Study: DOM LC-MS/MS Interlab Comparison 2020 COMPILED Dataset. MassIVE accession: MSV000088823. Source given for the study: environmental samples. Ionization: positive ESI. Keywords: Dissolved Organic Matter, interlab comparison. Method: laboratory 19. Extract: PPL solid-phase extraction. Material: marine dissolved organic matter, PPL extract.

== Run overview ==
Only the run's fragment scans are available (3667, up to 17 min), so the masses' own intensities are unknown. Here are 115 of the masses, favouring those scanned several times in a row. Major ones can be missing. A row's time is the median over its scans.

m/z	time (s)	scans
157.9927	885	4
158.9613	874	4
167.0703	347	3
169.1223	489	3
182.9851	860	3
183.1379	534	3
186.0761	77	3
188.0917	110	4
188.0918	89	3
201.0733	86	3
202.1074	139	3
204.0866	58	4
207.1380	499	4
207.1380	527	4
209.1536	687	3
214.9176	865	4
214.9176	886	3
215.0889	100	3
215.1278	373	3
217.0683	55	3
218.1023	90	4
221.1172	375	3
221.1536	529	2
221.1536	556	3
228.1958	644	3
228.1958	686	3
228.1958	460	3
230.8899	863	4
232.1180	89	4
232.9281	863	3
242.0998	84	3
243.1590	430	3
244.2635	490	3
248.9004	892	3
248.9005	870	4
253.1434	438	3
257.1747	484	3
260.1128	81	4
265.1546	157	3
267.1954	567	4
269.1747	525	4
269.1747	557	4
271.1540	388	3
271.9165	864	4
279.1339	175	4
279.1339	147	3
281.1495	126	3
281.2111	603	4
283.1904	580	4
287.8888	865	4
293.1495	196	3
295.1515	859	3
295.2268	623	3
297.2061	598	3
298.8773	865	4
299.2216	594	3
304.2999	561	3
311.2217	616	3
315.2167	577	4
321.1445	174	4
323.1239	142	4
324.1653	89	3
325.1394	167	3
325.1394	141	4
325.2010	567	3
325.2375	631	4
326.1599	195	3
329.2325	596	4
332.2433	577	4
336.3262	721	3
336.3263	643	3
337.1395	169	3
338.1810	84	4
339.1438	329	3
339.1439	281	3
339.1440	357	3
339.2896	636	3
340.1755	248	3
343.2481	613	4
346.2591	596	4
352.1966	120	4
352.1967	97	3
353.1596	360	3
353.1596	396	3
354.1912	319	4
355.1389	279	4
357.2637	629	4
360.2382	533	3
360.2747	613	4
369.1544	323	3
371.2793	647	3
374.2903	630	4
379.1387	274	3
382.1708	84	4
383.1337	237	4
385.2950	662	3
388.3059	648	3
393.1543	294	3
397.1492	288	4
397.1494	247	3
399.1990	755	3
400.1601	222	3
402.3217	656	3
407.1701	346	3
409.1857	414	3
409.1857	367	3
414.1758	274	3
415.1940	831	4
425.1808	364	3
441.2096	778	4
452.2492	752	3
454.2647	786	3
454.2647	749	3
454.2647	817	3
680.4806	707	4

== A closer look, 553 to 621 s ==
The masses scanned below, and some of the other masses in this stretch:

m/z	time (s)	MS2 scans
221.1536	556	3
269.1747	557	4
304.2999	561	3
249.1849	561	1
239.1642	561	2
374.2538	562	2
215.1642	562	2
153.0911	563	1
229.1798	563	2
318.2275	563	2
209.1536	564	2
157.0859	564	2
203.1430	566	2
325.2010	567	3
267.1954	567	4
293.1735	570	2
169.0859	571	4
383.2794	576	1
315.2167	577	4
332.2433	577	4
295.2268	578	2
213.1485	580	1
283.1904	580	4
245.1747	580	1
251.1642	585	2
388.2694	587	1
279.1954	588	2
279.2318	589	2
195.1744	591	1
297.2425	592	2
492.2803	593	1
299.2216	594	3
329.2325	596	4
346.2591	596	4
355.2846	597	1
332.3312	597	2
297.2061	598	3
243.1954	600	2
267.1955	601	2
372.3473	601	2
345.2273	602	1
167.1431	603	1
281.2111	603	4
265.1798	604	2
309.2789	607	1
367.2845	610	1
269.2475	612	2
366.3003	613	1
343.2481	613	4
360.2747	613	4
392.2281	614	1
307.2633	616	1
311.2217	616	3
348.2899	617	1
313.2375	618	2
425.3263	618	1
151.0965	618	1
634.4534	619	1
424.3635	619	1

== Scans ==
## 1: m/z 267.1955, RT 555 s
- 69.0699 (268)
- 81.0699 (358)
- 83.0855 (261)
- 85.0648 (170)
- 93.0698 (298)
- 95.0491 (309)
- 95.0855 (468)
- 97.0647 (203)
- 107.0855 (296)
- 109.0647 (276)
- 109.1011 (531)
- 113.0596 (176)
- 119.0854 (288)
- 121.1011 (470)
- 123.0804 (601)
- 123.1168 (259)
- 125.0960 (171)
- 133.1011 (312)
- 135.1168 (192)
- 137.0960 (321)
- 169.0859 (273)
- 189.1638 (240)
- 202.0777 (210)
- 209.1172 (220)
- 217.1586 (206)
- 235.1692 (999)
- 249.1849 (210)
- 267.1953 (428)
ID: The ion is C16H27O3+. Confidence 1.00.
Peaks: 267.1953: C16H27O3+ (precursor); 249.1849: C16H25O2+ (H2O lost); 235.1692: C15H23O2+ (CH4O lost); 217.1586: C15H21O+; 209.1172: C12H17O3+ (C4H10 lost); 189.1638: C14H21+ (C2H6O3 lost); 169.0859: C9H13O3+ (C7H14 lost); 137.0960: C9H13O+; 135.1168: C10H15+; 133.1011: C10H13+; 125.0960: C8H13O+; 123.1168: C9H15+; 119.0854: C9H11+; 113.0596: C6H9O2+; 109.1011: C8H13+; 109.0647: C7H9O+; 107.0855: C8H11+; 97.0647: C6H9O+; 95.0855: C7H11+; 95.0491: C6H7O+; 93.0698: C7H9+; 85.0648: C5H9O+; 83.0855: C6H11+; 81.0699: C6H9+; 69.0699: C5H9+

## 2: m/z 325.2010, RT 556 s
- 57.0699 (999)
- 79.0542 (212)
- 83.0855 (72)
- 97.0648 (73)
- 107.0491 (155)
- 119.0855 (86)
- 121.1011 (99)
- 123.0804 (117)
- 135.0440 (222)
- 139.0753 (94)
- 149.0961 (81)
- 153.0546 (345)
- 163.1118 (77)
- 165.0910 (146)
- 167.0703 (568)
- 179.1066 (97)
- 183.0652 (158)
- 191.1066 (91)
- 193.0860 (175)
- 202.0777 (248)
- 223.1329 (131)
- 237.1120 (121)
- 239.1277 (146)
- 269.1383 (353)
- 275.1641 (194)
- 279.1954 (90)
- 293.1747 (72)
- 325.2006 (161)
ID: The ion is C18H29O5+. Confidence 0.99.
Peaks: 325.2006: C18H29O5+ (precursor); 293.1747: C17H25O4+ (CH4O lost); 279.1954: C17H27O3+ (CH2O2 lost); 275.1641: C17H23O3+; 269.1383: C14H21O5+ (C4H8 lost); 239.1277: C13H19O4+ (C5H10O lost); 237.1120: C13H17O4+ (C5H12O lost); 223.1329: C13H19O3+; 193.0860: C11H13O3+; 191.1066: C12H15O2+; 183.0652: C9H11O4+; 179.1066: C11H15O2+; 167.0703: C9H11O3+; 165.0910: C10H13O2+; 163.1118: C11H15O+; 153.0546: C8H9O3+; 149.0961: C10H13O+; 139.0753: C8H11O2+; 135.0440: C8H7O2+; 119.0855: C9H11+; 107.0491: C7H7O+; 97.0648: C6H9O+; 83.0855: C6H11+; 79.0542: C6H7+; 57.0699: C4H9+

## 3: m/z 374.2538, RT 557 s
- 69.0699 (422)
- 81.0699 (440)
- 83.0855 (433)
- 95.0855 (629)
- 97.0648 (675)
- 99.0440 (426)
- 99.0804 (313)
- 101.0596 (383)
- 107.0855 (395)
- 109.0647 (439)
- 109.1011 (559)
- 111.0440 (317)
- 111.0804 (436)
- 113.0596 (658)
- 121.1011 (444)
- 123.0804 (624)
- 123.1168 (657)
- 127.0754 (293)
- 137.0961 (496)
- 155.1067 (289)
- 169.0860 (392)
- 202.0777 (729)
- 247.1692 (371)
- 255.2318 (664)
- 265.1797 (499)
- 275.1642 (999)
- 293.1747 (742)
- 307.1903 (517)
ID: Ion C19H36NO6+, likely [M+NH4]+ of C19H32O6; structure open. Confidence 0.97.
Peaks: 307.1903: C18H27O4+; 293.1747: C17H25O4+; 275.1642: C17H23O3+; 265.1797: C16H25O3+; 255.2318: C16H31O2+; 247.1692: C16H23O2+; 169.0860: C9H13O3+; 155.1067: C9H15O2+; 137.0961: C9H13O+; 127.0754: C7H11O2+; 123.1168: C9H15+; 113.0596: C6H9O2+; 111.0804: C7H11O+; 111.0440: C6H7O2+; 109.1011: C8H13+; 109.0647: C7H9O+; 107.0855: C8H11+; 101.0596: C5H9O2+; 99.0804: C6H11O+; 99.0440: C5H7O2+; 97.0648: C6H9O+; 95.0855: C7H11+; 83.0855: C6H11+; 81.0699: C6H9+; 69.0699: C5H9+

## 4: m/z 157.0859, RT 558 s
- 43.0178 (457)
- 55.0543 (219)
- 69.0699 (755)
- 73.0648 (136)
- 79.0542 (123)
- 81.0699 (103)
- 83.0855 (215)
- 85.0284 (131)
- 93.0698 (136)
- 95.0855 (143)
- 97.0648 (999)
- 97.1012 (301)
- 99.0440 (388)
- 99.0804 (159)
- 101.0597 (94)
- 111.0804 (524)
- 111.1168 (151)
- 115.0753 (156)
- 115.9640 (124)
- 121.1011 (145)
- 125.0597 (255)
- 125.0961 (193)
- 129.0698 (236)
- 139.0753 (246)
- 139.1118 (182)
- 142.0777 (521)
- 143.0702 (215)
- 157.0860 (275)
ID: The ion is C8H13O3+. Confidence 1.00.
Peaks: 157.0860: C8H13O3+ (precursor); 143.0702: C7H11O3+ (CH2 lost); 139.0753: C8H11O2+ (H2O lost); 125.0597: C7H9O2+ (CH4O lost); 115.0753: C6H11O2+ (C2H2O lost); 111.0804: C7H11O+ (CH2O2 lost); 101.0597: C5H9O2+ (C3H4O lost); 99.0804: C6H11O+ (C2H2O2 lost); 99.0440: C5H7O2+ (C3H6O lost); 97.0648: C6H9O+ (C2H4O2 lost); 95.0855: C7H11+ (CH2O3 lost); 93.0698: C7H9+ (CH2O2 + H2O lost); 85.0284: C4H5O2+ (C4H8O lost); 83.0855: C6H11+ (C2H2O3 lost); 81.0699: C6H9+ (C2H4O3 lost); 79.0542: C6H7+ (C2H6O3 lost); 73.0648: C4H9O+ (C4H4O2 lost); 69.0699: C5H9+ (C3H4O3 lost); 55.0543: C4H7+; 43.0178: C2H3O+

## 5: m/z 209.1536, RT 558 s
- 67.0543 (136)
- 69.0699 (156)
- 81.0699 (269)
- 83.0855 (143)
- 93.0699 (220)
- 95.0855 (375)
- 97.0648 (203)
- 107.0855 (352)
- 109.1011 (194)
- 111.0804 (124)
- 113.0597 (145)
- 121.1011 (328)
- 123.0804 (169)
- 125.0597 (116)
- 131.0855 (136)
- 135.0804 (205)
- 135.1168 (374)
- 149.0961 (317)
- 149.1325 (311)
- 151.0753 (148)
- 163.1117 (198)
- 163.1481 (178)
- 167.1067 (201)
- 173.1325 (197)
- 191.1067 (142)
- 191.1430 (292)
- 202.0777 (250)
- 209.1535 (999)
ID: The ion is C13H21O2+. Confidence 1.00.
Peaks: 209.1535: C13H21O2+ (precursor); 191.1430: C13H19O+ (H2O lost); 173.1325: C13H17+ (2 H2O lost); 167.1067: C10H15O2+ (C3H6 lost); 163.1481: C12H19+ (CH2O2 lost); 163.1117: C11H15O+ (C2H6O lost); 151.0753: C9H11O2+ (C4H10 lost); 149.1325: C11H17+ (C2H4O2 lost); 149.0961: C10H13O+ (C3H8O lost); 135.1168: C10H15+ (C3H6O2 lost); 135.0804: C9H11O+ (C4H10O lost); 131.0855: C10H11+; 125.0597: C7H9O2+ (C6H12 lost); 113.0597: C6H9O2+ (C7H12 lost); 111.0804: C7H11O+ (C6H10O lost); 109.1011: C8H13+; 107.0855: C8H11+; 97.0648: C6H9O+; 95.0855: C7H11+; 93.0699: C7H9+; 83.0855: C6H11+; 81.0699: C6H9+; 69.0699: C5H9+; 67.0543: C5H7+

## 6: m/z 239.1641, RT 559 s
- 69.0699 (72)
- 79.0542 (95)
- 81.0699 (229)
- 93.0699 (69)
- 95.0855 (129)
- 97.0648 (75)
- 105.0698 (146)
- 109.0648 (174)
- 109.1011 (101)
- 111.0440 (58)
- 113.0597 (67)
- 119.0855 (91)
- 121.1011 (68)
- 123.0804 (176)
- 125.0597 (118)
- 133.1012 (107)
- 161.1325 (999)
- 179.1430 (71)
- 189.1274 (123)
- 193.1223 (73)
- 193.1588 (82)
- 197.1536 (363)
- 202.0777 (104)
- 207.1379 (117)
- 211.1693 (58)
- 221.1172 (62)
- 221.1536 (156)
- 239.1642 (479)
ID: Ion C14H23O3+, likely [M+H]+ of C14H22O3; structure open. Confidence 0.84.
Peaks: 239.1642: C14H23O3+ (precursor); 221.1536: C14H21O2+ (H2O lost); 211.1693: C13H23O2+ (CO lost); 207.1379: C13H19O2+ (CH4O lost); 197.1536: C12H21O2+ (C2H2O lost); 193.1588: C13H21O+ (CH2O2 lost); 193.1223: C12H17O2+ (C2H6O lost); 189.1274: C13H17O+; 179.1430: C12H19O+ (C2H4O2 lost); 161.1325: C12H17+ (C2H6O3 lost); 133.1012: C10H13+; 125.0597: C7H9O2+; 119.0855: C9H11+; 113.0597: C6H9O2+; 111.0440: C6H7O2+; 109.1011: C8H13+; 109.0648: C7H9O+; 105.0698: C8H9+; 97.0648: C6H9O+; 95.0855: C7H11+; 93.0699: C7H9+; 81.0699: C6H9+; 79.0542: C6H7+; 69.0699: C5H9+

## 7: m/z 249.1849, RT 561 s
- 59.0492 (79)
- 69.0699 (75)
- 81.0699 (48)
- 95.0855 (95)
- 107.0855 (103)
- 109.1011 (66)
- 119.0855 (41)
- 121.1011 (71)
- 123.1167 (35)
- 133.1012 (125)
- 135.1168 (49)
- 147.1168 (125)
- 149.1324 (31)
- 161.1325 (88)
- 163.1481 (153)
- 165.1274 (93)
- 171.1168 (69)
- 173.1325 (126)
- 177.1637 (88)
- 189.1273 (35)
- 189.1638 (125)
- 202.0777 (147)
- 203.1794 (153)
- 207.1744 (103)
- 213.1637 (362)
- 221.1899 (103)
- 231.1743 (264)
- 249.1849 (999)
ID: The ion is C16H25O2+. Confidence 1.00.
Peaks: 249.1849: C16H25O2+ (precursor); 231.1743: C16H23O+ (H2O lost); 221.1899: C15H25O+ (CO lost); 213.1637: C16H21+ (2 H2O lost); 207.1744: C14H23O+ (C2H2O lost); 203.1794: C15H23+ (CH2O2 lost); 189.1638: C14H21+ (C2H4O2 lost); 189.1273: C13H17O+ (C3H8O lost); 177.1637: C13H21+ (C3H4O2 lost); 173.1325: C13H17+ (C3H8O2 lost); 171.1168: C13H15+; 165.1274: C11H17O+ (C5H8O lost); 163.1481: C12H19+ (C4H6O2 lost); 161.1325: C12H17+ (C4H8O2 lost); 149.1324: C11H17+; 147.1168: C11H15+; 135.1168: C10H15+; 133.1012: C10H13+; 123.1167: C9H15+; 119.0855: C9H11+; 109.1011: C8H13+; 107.0855: C8H11+; 95.0855: C7H11+; 81.0699: C6H9+; 69.0699: C5H9+; 59.0492: C3H7O+

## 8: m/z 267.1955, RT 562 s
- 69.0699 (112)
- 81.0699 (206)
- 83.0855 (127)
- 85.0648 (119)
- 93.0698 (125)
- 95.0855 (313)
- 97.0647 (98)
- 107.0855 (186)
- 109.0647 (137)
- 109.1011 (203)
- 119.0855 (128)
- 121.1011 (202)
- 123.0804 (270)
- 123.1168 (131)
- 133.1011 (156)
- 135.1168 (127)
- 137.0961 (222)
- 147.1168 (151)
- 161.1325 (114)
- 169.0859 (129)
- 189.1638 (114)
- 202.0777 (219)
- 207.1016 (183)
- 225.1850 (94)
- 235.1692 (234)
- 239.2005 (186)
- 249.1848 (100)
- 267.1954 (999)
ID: The ion is C16H27O3+. Confidence 1.00.
Peaks: 267.1954: C16H27O3+ (precursor); 249.1848: C16H25O2+ (H2O lost); 239.2005: C15H27O2+ (CO lost); 235.1692: C15H23O2+ (CH4O lost); 225.1850: C14H25O2+ (C2H2O lost); 189.1638: C14H21+ (C2H6O3 lost); 169.0859: C9H13O3+ (C7H14 lost); 161.1325: C12H17+; 147.1168: C11H15+; 137.0961: C9H13O+; 135.1168: C10H15+; 133.1011: C10H13+; 123.1168: C9H15+; 119.0855: C9H11+; 109.1011: C8H13+; 109.0647: C7H9O+; 107.0855: C8H11+; 97.0647: C6H9O+; 95.0855: C7H11+; 93.0698: C7H9+; 85.0648: C5H9O+; 83.0855: C6H11+; 81.0699: C6H9+; 69.0699: C5H9+

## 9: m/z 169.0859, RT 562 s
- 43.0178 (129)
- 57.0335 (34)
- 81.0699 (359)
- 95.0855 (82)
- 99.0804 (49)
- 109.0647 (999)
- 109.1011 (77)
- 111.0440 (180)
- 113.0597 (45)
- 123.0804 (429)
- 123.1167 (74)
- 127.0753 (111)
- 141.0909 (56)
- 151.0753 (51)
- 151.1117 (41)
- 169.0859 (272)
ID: The ion is C9H13O3+. Confidence 1.00.
Peaks: 169.0859: C9H13O3+ (precursor); 151.0753: C9H11O2+ (H2O lost); 141.0909: C8H13O2+ (CO lost); 127.0753: C7H11O2+ (C2H2O lost); 113.0597: C6H9O2+ (C3H4O lost); 111.0440: C6H7O2+ (C3H6O lost); 109.0647: C7H9O+ (C2H4O2 lost); 99.0804: C6H11O+ (C3H2O2 lost); 95.0855: C7H11+ (C2H2O3 lost); 81.0699: C6H9+ (C3H4O3 lost); 43.0178: C2H3O+

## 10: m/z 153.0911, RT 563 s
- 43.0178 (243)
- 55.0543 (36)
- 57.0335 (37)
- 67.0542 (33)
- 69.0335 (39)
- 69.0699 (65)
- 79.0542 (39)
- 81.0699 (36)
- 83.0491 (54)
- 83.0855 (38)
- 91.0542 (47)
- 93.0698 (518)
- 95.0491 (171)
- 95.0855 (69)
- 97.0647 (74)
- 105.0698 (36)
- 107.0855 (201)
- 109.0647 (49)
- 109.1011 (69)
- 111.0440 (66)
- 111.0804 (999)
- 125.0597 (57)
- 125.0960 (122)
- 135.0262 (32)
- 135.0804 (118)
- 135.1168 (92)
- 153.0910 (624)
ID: The ion is C9H13O2+. Confidence 0.99.
Peaks: 153.0910: C9H13O2+ (precursor); 135.0804: C9H11O+ (H2O lost); 125.0960: C8H13O+ (CO lost); 125.0597: C7H9O2+ (C2H4 lost); 111.0804: C7H11O+ (C2H2O lost); 111.0440: C6H7O2+ (C3H6 lost); 109.1011: C8H13+ (CO2 lost); 109.0647: C7H9O+ (C2H4O lost); 107.0855: C8H11+ (CH2O2 lost); 97.0647: C6H9O+ (C3H4O lost); 95.0855: C7H11+ (C2H2O2 lost); 95.0491: C6H7O+ (C3H6O lost); 93.0698: C7H9+ (C2H4O2 lost); 91.0542: C7H7+ (C2H6O2 lost); 83.0491: C5H7O+ (C4H6O lost); 69.0699: C5H9+ (C4H4O2 lost); 43.0178: C2H3O+

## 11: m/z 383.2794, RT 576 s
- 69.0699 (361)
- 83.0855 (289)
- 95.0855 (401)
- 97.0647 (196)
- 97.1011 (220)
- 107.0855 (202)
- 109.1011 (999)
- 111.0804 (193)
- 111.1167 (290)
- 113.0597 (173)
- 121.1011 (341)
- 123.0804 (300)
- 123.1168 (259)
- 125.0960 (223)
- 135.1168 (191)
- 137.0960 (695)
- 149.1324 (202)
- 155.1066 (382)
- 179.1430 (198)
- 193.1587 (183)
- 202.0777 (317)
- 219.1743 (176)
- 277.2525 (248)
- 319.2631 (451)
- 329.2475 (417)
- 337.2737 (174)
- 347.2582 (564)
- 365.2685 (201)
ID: Ion C22H39O5+, likely [M+H]+ of C22H38O5; structure open. Confidence 0.88.
Peaks: 365.2685: C22H37O4+ (H2O lost); 347.2582: C22H35O3+ (2 H2O lost); 337.2737: C21H37O3+ (CH2O2 lost); 329.2475: C22H33O2+ (3 H2O lost); 319.2631: C21H35O2+ (CH2O2 + H2O lost); 277.2525: C19H33O+; 219.1743: C15H23O+; 193.1587: C13H21O+; 179.1430: C12H19O+; 155.1066: C9H15O2+; 149.1324: C11H17+; 137.0960: C9H13O+; 135.1168: C10H15+; 125.0960: C8H13O+; 123.1168: C9H15+; 113.0597: C6H9O2+; 111.1167: C8H15+; 111.0804: C7H11O+; 109.1011: C8H13+; 107.0855: C8H11+; 97.1011: C7H13+; 97.0647: C6H9O+; 95.0855: C7H11+; 83.0855: C6H11+; 69.0699: C5H9+

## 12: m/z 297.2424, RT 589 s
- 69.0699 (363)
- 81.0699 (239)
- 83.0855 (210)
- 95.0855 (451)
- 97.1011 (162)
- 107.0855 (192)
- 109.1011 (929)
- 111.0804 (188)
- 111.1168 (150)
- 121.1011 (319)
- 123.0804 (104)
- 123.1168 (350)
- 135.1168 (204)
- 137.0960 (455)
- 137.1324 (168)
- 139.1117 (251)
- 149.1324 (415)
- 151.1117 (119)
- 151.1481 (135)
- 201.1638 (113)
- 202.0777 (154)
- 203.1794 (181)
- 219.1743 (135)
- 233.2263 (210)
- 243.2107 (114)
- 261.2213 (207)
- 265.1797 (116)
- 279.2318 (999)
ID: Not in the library, but it fragments like FA 16:1 offset by +42.0106 = +C2H2O. Ion C18H33O3+, neutral C18H32O3. The formula is firmer than the structure.
Peaks: 279.2318: C18H31O2+ (H2O lost); 261.2213: C18H29O+ (2 H2O lost); 219.1743: C15H23O+; 151.1481: C11H19+; 151.1117: C10H15O+; 149.1324: C11H17+; 139.1117: C9H15O+; 137.1324: C10H17+; 137.0960: C9H13O+; 135.1168: C10H15+; 123.1168: C9H15+; 111.1168: C8H15+; 111.0804: C7H11O+; 109.1011: C8H13+; 107.0855: C8H11+; 97.1011: C7H13+; 95.0855: C7H11+; 83.0855: C6H11+; 81.0699: C6H9+; 69.0699: C5H9+

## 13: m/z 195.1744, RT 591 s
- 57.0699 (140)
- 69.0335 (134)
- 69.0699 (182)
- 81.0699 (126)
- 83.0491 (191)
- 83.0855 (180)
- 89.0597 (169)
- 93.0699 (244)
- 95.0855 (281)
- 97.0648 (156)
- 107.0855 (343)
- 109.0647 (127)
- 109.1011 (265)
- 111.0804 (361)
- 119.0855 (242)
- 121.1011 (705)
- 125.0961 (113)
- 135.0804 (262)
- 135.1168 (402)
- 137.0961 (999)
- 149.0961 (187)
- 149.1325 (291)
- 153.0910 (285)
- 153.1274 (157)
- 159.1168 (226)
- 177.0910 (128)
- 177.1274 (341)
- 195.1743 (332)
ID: The ion is C13H23O+. Confidence 1.00.
Peaks: 195.1743: C13H23O+ (precursor); 153.1274: C10H17O+ (C3H6 lost); 149.1325: C11H17+ (C2H6O lost); 137.0961: C9H13O+ (C4H10 lost); 135.1168: C10H15+ (C3H8O lost); 125.0961: C8H13O+ (C5H10 lost); 111.0804: C7H11O+ (C6H12 lost); 109.1011: C8H13+ (C5H10O lost); 109.0647: C7H9O+ (C6H14 lost); 107.0855: C8H11+ (C5H12O lost); 97.0648: C6H9O+ (C7H14 lost); 95.0855: C7H11+; 93.0699: C7H9+; 83.0855: C6H11+; 83.0491: C5H7O+; 81.0699: C6H9+; 69.0699: C5H9+; 69.0335: C4H5O+; 57.0699: C4H9+

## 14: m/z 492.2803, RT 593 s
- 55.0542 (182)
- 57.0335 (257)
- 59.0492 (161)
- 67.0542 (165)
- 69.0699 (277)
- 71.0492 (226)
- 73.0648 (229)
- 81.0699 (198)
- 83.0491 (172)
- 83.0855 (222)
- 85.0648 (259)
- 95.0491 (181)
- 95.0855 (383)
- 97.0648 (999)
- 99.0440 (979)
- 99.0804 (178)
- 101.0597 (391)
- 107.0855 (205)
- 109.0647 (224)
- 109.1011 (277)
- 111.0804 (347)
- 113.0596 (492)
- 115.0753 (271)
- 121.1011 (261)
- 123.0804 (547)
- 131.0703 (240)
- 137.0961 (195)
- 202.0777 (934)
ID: Low-mass fragments fit 137.0961 C9H13O+, 131.0703 C6H11O3+, 115.0753 C6H11O2+, 113.0596 C6H9O2+, 111.0804 C7H11O+, 109.1011 C8H13+, 109.0647 C7H9O+, 107.0855 C8H11+, 101.0597 C5H9O2+, 99.0804 C6H11O+, 99.0440 C5H7O2+, 97.0648 C6H9O+, 95.0855 C7H11+, 95.0491 C6H7O+, 85.0648 C5H9O+, 83.0855 C6H11+, 83.0491 C5H7O+, 81.0699 C6H9+, 73.0648 C4H9O+, 71.0492 C4H7O+, 69.0699 C5H9+, 67.0542 C5H7+, 59.0492 C3H7O+, 57.0335 C3H5O+, 55.0542 C4H7+. No formula scored well. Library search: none.

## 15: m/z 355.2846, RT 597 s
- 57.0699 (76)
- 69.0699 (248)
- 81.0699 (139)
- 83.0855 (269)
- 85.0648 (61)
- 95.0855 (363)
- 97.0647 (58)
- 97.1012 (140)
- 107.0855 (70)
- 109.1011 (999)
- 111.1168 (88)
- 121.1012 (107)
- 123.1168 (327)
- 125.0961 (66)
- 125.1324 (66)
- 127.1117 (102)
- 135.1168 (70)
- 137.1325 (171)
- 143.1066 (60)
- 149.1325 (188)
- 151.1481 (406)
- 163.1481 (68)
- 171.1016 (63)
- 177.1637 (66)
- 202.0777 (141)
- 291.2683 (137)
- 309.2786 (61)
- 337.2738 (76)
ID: Ion C21H39O4+, likely [M+H]+ of C21H38O4; structure open. Confidence 0.82.
Peaks: 337.2738: C21H37O3+ (H2O lost); 309.2786: C20H37O2+ (CH2O2 lost); 291.2683: C20H35O+ (CH2O2 + H2O lost); 177.1637: C13H21+; 171.1016: C9H15O3+; 163.1481: C12H19+; 151.1481: C11H19+; 149.1325: C11H17+; 143.1066: C8H15O2+; 137.1325: C10H17+; 135.1168: C10H15+; 127.1117: C8H15O+; 125.1324: C9H17+; 125.0961: C8H13O+; 123.1168: C9H15+; 111.1168: C8H15+; 109.1011: C8H13+; 107.0855: C8H11+; 97.1012: C7H13+; 97.0647: C6H9O+; 95.0855: C7H11+; 85.0648: C5H9O+; 83.0855: C6H11+; 81.0699: C6H9+; 69.0699: C5H9+; 57.0699: C4H9+

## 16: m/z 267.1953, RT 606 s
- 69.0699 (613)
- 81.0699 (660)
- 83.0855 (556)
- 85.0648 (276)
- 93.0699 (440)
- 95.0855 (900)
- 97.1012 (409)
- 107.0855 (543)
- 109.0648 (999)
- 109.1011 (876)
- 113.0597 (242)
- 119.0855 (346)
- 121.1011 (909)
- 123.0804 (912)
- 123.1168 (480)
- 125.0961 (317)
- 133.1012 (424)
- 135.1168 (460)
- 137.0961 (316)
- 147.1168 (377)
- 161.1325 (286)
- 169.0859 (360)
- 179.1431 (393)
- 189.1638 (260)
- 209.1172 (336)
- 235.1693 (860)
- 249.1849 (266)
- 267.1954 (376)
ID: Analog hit: Walleminone | C=C1CC(O)C(O)C(C)C(=O)CC2C1CC2(C)C | [M+H]+ | delta +14.0157 | +CH2. Formula C16H26O3, [M+H]+. The link is tentative.
Peaks: 267.1954: C16H27O3+ (precursor); 249.1849: C16H25O2+ (H2O lost); 235.1693: C15H23O2+ (CH4O lost); 189.1638: C14H21+ (C2H6O3 lost); 179.1431: C12H19O+ (C4H8O2 lost); 169.0859: C9H13O3+ (C7H14 lost); 161.1325: C12H17+; 147.1168: C11H15+; 137.0961: C9H13O+; 135.1168: C10H15+; 133.1012: C10H13+; 125.0961: C8H13O+; 123.1168: C9H15+; 119.0855: C9H11+; 113.0597: C6H9O2+; 109.1011: C8H13+; 109.0648: C7H9O+; 107.0855: C8H11+; 97.1012: C7H13+; 95.0855: C7H11+; 93.0699: C7H9+; 85.0648: C5H9O+; 83.0855: C6H11+; 81.0699: C6H9+; 69.0699: C5H9+

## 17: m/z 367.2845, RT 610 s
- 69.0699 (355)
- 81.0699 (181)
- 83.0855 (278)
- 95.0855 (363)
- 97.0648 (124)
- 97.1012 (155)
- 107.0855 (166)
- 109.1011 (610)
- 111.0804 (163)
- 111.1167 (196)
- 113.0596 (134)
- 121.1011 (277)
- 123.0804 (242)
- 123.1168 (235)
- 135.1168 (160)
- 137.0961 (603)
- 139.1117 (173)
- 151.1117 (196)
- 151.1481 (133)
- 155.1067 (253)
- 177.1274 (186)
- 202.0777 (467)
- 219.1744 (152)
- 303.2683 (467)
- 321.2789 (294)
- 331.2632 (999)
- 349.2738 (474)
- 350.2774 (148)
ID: The ion is C22H39O4+. Confidence 0.98.
Peaks: 349.2738: C22H37O3+ (H2O lost); 331.2632: C22H35O2+ (2 H2O lost); 321.2789: C21H37O2+ (CH2O2 lost); 303.2683: C21H35O+ (CH2O2 + H2O lost); 219.1744: C15H23O+; 177.1274: C12H17O+; 155.1067: C9H15O2+; 151.1481: C11H19+; 151.1117: C10H15O+; 139.1117: C9H15O+; 137.0961: C9H13O+; 135.1168: C10H15+; 123.1168: C9H15+; 113.0596: C6H9O2+; 111.1167: C8H15+; 111.0804: C7H11O+; 109.1011: C8H13+; 107.0855: C8H11+; 97.1012: C7H13+; 97.0648: C6H9O+; 95.0855: C7H11+; 83.0855: C6H11+; 81.0699: C6H9+; 69.0699: C5H9+

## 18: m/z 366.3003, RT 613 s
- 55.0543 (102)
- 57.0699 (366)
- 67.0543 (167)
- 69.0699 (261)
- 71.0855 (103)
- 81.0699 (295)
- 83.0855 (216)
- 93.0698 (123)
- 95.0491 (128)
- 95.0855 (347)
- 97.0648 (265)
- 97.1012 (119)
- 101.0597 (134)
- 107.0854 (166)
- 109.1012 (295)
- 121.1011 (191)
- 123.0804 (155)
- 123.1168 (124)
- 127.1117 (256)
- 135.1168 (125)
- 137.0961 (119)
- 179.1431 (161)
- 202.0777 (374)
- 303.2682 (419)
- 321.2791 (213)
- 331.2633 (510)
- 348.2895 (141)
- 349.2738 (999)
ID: The ion is C22H40NO3+. Confidence 1.00.
Peaks: 349.2738: C22H37O3+ (NH3 lost); 348.2895: C22H38NO2+ (H2O lost); 331.2633: C22H35O2+ (H2O + NH3 lost); 321.2791: C21H37O2+ (CH3NO lost); 303.2682: C21H35O+ (CH5NO2 lost); 179.1431: C12H19O+; 137.0961: C9H13O+; 135.1168: C10H15+; 127.1117: C8H15O+; 123.1168: C9H15+; 109.1012: C8H13+; 107.0854: C8H11+; 101.0597: C5H9O2+; 97.1012: C7H13+; 97.0648: C6H9O+; 95.0855: C7H11+; 95.0491: C6H7O+; 93.0698: C7H9+; 83.0855: C6H11+; 81.0699: C6H9+; 71.0855: C5H11+; 69.0699: C5H9+; 67.0543: C5H7+; 57.0699: C4H9+; 55.0543: C4H7+

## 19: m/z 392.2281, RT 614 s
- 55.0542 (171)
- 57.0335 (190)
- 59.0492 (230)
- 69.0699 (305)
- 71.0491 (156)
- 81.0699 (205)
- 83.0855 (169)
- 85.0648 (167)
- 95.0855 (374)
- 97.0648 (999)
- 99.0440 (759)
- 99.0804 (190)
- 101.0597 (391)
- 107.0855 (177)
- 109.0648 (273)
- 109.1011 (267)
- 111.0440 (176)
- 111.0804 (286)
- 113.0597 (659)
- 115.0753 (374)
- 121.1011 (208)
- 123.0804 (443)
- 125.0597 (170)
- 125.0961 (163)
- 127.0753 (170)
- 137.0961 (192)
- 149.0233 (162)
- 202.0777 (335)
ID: Best ion formula, uncertain: C18H34NO8+. Confidence 0.64.
Peaks: 149.0233: C8H5O3+; 137.0961: C9H13O+; 127.0753: C7H11O2+; 125.0961: C8H13O+; 125.0597: C7H9O2+; 115.0753: C6H11O2+; 113.0597: C6H9O2+; 111.0804: C7H11O+; 111.0440: C6H7O2+; 109.1011: C8H13+; 109.0648: C7H9O+; 107.0855: C8H11+; 101.0597: C5H9O2+; 99.0804: C6H11O+; 99.0440: C5H7O2+; 97.0648: C6H9O+; 95.0855: C7H11+; 85.0648: C5H9O+; 83.0855: C6H11+; 81.0699: C6H9+; 71.0491: C4H7O+; 69.0699: C5H9+; 59.0492: C3H7O+; 57.0335: C3H5O+; 55.0542: C4H7+

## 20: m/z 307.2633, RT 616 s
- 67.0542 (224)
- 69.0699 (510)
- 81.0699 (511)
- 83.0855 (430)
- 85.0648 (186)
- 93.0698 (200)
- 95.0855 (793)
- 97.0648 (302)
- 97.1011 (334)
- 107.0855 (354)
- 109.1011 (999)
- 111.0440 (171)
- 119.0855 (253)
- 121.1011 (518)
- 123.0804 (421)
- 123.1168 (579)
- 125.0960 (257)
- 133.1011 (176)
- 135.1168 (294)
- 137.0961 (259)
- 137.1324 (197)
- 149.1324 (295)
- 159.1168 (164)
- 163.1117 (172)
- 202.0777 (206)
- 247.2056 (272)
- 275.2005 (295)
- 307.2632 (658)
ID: The ion is C20H35O2+. Confidence 1.00.
Peaks: 307.2632: C20H35O2+ (precursor); 247.2056: C17H27O+ (C3H8O lost); 163.1117: C11H15O+; 159.1168: C12H15+; 149.1324: C11H17+; 137.1324: C10H17+; 137.0961: C9H13O+; 135.1168: C10H15+; 133.1011: C10H13+; 125.0960: C8H13O+; 123.1168: C9H15+; 119.0855: C9H11+; 111.0440: C6H7O2+; 109.1011: C8H13+; 107.0855: C8H11+; 97.1011: C7H13+; 97.0648: C6H9O+; 95.0855: C7H11+; 93.0698: C7H9+; 85.0648: C5H9O+; 83.0855: C6H11+; 81.0699: C6H9+; 69.0699: C5H9+; 67.0542: C5H7+

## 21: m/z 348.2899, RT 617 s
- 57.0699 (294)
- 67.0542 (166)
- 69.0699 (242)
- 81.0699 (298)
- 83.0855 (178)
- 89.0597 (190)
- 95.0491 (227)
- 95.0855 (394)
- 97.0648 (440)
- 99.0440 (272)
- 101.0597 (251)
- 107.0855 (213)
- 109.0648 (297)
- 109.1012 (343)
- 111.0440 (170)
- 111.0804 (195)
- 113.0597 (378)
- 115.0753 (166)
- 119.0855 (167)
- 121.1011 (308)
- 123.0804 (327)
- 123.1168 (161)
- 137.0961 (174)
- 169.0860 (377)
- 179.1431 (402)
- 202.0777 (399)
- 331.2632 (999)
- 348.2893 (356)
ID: Best ion formula, uncertain: C22H38NO2+. Confidence 0.77.
Peaks: 348.2893: C22H38NO2+ (precursor); 331.2632: C22H35O2+ (NH3 lost); 179.1431: C12H19O+; 137.0961: C9H13O+; 123.1168: C9H15+; 119.0855: C9H11+; 115.0753: C6H11O2+; 113.0597: C6H9O2+; 111.0804: C7H11O+; 111.0440: C6H7O2+; 109.1012: C8H13+; 109.0648: C7H9O+; 107.0855: C8H11+; 101.0597: C5H9O2+; 99.0440: C5H7O2+; 97.0648: C6H9O+; 95.0855: C7H11+; 95.0491: C6H7O+; 83.0855: C6H11+; 81.0699: C6H9+; 69.0699: C5H9+; 67.0542: C5H7+; 57.0699: C4H9+

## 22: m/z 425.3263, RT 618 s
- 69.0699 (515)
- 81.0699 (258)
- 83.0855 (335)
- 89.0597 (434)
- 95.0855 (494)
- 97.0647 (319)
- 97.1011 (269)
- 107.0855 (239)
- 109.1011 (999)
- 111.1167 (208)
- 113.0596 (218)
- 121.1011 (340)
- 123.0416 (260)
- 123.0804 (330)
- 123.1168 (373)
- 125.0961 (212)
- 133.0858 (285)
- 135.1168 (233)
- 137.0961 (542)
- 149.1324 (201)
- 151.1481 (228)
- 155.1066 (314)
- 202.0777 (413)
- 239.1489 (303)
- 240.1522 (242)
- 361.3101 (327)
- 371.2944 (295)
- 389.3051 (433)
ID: Ion C25H45O5+, likely [M+H]+ of C25H44O5; structure open. Confidence 0.78.
Peaks: 389.3051: C25H41O3+ (2 H2O lost); 371.2944: C25H39O2+ (3 H2O lost); 361.3101: C24H41O2+ (CH2O2 + H2O lost); 155.1066: C9H15O2+; 151.1481: C11H19+; 149.1324: C11H17+; 137.0961: C9H13O+; 135.1168: C10H15+; 125.0961: C8H13O+; 123.1168: C9H15+; 113.0596: C6H9O2+; 111.1167: C8H15+; 109.1011: C8H13+; 107.0855: C8H11+; 97.1011: C7H13+; 97.0647: C6H9O+; 95.0855: C7H11+; 83.0855: C6H11+; 81.0699: C6H9+; 69.0699: C5H9+

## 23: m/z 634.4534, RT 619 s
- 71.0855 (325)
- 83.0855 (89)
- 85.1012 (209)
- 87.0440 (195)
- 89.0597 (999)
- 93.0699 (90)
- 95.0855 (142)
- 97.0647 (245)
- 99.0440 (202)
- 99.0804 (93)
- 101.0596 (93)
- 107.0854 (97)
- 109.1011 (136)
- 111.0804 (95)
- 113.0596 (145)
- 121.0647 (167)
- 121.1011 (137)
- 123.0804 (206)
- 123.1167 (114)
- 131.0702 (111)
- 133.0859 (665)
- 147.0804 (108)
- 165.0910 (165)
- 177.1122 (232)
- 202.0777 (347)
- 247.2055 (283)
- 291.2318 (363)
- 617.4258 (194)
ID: The ion is C33H64NO10+. Confidence 0.91.
Peaks: 617.4258: C33H61O10+ (NH3 lost); 291.2318: C19H31O2+; 247.2055: C17H27O+; 177.1122: C8H17O4+; 165.0910: C10H13O2+; 147.0804: C10H11O+; 133.0859: C6H13O3+; 131.0702: C6H11O3+; 123.1167: C9H15+; 121.0647: C8H9O+; 113.0596: C6H9O2+; 111.0804: C7H11O+; 109.1011: C8H13+; 107.0854: C8H11+; 101.0596: C5H9O2+; 99.0804: C6H11O+; 99.0440: C5H7O2+; 97.0647: C6H9O+; 95.0855: C7H11+; 93.0699: C7H9+; 89.0597: C4H9O2+; 87.0440: C4H7O2+; 85.1012: C6H13+; 83.0855: C6H11+; 71.0855: C5H11+

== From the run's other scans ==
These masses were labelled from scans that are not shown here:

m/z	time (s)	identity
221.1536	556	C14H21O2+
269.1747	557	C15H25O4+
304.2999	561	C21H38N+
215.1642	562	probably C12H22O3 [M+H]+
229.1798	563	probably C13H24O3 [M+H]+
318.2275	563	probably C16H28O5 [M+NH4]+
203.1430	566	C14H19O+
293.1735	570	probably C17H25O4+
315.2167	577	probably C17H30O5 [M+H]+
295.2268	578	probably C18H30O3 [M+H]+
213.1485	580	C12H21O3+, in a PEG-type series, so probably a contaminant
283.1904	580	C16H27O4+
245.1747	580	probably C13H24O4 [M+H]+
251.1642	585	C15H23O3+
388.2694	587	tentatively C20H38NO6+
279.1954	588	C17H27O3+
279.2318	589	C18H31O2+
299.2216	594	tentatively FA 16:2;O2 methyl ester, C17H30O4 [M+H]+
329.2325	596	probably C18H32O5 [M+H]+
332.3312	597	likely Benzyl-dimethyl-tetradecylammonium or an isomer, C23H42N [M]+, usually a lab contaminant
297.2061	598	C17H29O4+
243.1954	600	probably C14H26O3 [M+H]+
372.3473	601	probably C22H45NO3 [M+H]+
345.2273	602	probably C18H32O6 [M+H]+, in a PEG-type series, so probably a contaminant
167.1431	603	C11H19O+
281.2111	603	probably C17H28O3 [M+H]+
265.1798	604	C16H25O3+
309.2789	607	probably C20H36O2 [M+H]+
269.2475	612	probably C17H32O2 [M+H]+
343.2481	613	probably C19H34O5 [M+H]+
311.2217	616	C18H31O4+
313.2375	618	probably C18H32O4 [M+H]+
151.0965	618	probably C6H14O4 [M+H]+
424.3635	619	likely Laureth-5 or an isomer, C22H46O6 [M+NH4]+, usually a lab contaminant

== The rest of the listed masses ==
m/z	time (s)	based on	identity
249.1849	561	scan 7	C16H25O2+
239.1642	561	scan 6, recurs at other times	probably C14H22O3 [M+H]+ (perhaps background, or a peak's tail)
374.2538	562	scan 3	probably C19H32O6 [M+NH4]+
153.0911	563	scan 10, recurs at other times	C9H13O2+ (perhaps background, or a peak's tail)
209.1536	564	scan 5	C13H21O2+
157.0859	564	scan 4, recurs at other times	C8H13O3+ (perhaps background, or a peak's tail)
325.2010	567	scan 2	C18H29O5+
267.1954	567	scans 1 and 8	C16H27O3+
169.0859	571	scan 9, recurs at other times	C9H13O3+ (perhaps background, or a peak's tail)
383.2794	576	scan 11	probably C22H38O5 [M+H]+
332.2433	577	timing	probably [M+NH4]+ of the molecule that gives 315.2167 (C17H30O5)
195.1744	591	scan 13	C13H23O+
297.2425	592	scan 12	C18H33O3+
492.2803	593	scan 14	unassigned
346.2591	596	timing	probably [M+NH4]+ of the molecule that gives 329.2325 (C18H32O5)
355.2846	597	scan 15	probably C21H38O4 [M+H]+
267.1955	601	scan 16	probably C16H26O3 [M+H]+
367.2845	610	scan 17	C22H39O4+
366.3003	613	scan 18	C22H40NO3+
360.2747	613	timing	probably [M+NH4]+ of the molecule that gives 343.2481 (C19H34O5)
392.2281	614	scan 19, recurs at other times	tentatively C18H34NO8+ (perhaps background, or a peak's tail)
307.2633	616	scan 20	C20H35O2+
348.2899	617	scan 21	tentatively C22H38NO2+
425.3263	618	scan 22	probably C25H44O5 [M+H]+
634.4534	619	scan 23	C33H64NO10+

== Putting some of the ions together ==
- At 577 s, 2 masses probably come from one molecule, C17H30O5: 315.2167 [M+H]+ and 332.2433 [M+NH4]+.
- At 596 s, 2 masses probably come from one molecule, C18H32O5: 329.2325 [M+H]+ and 346.2591 [M+NH4]+.
- At 613 s, 2 masses probably come from one molecule, C19H34O5: 343.2481 [M+H]+ and 360.2747 [M+NH4]+.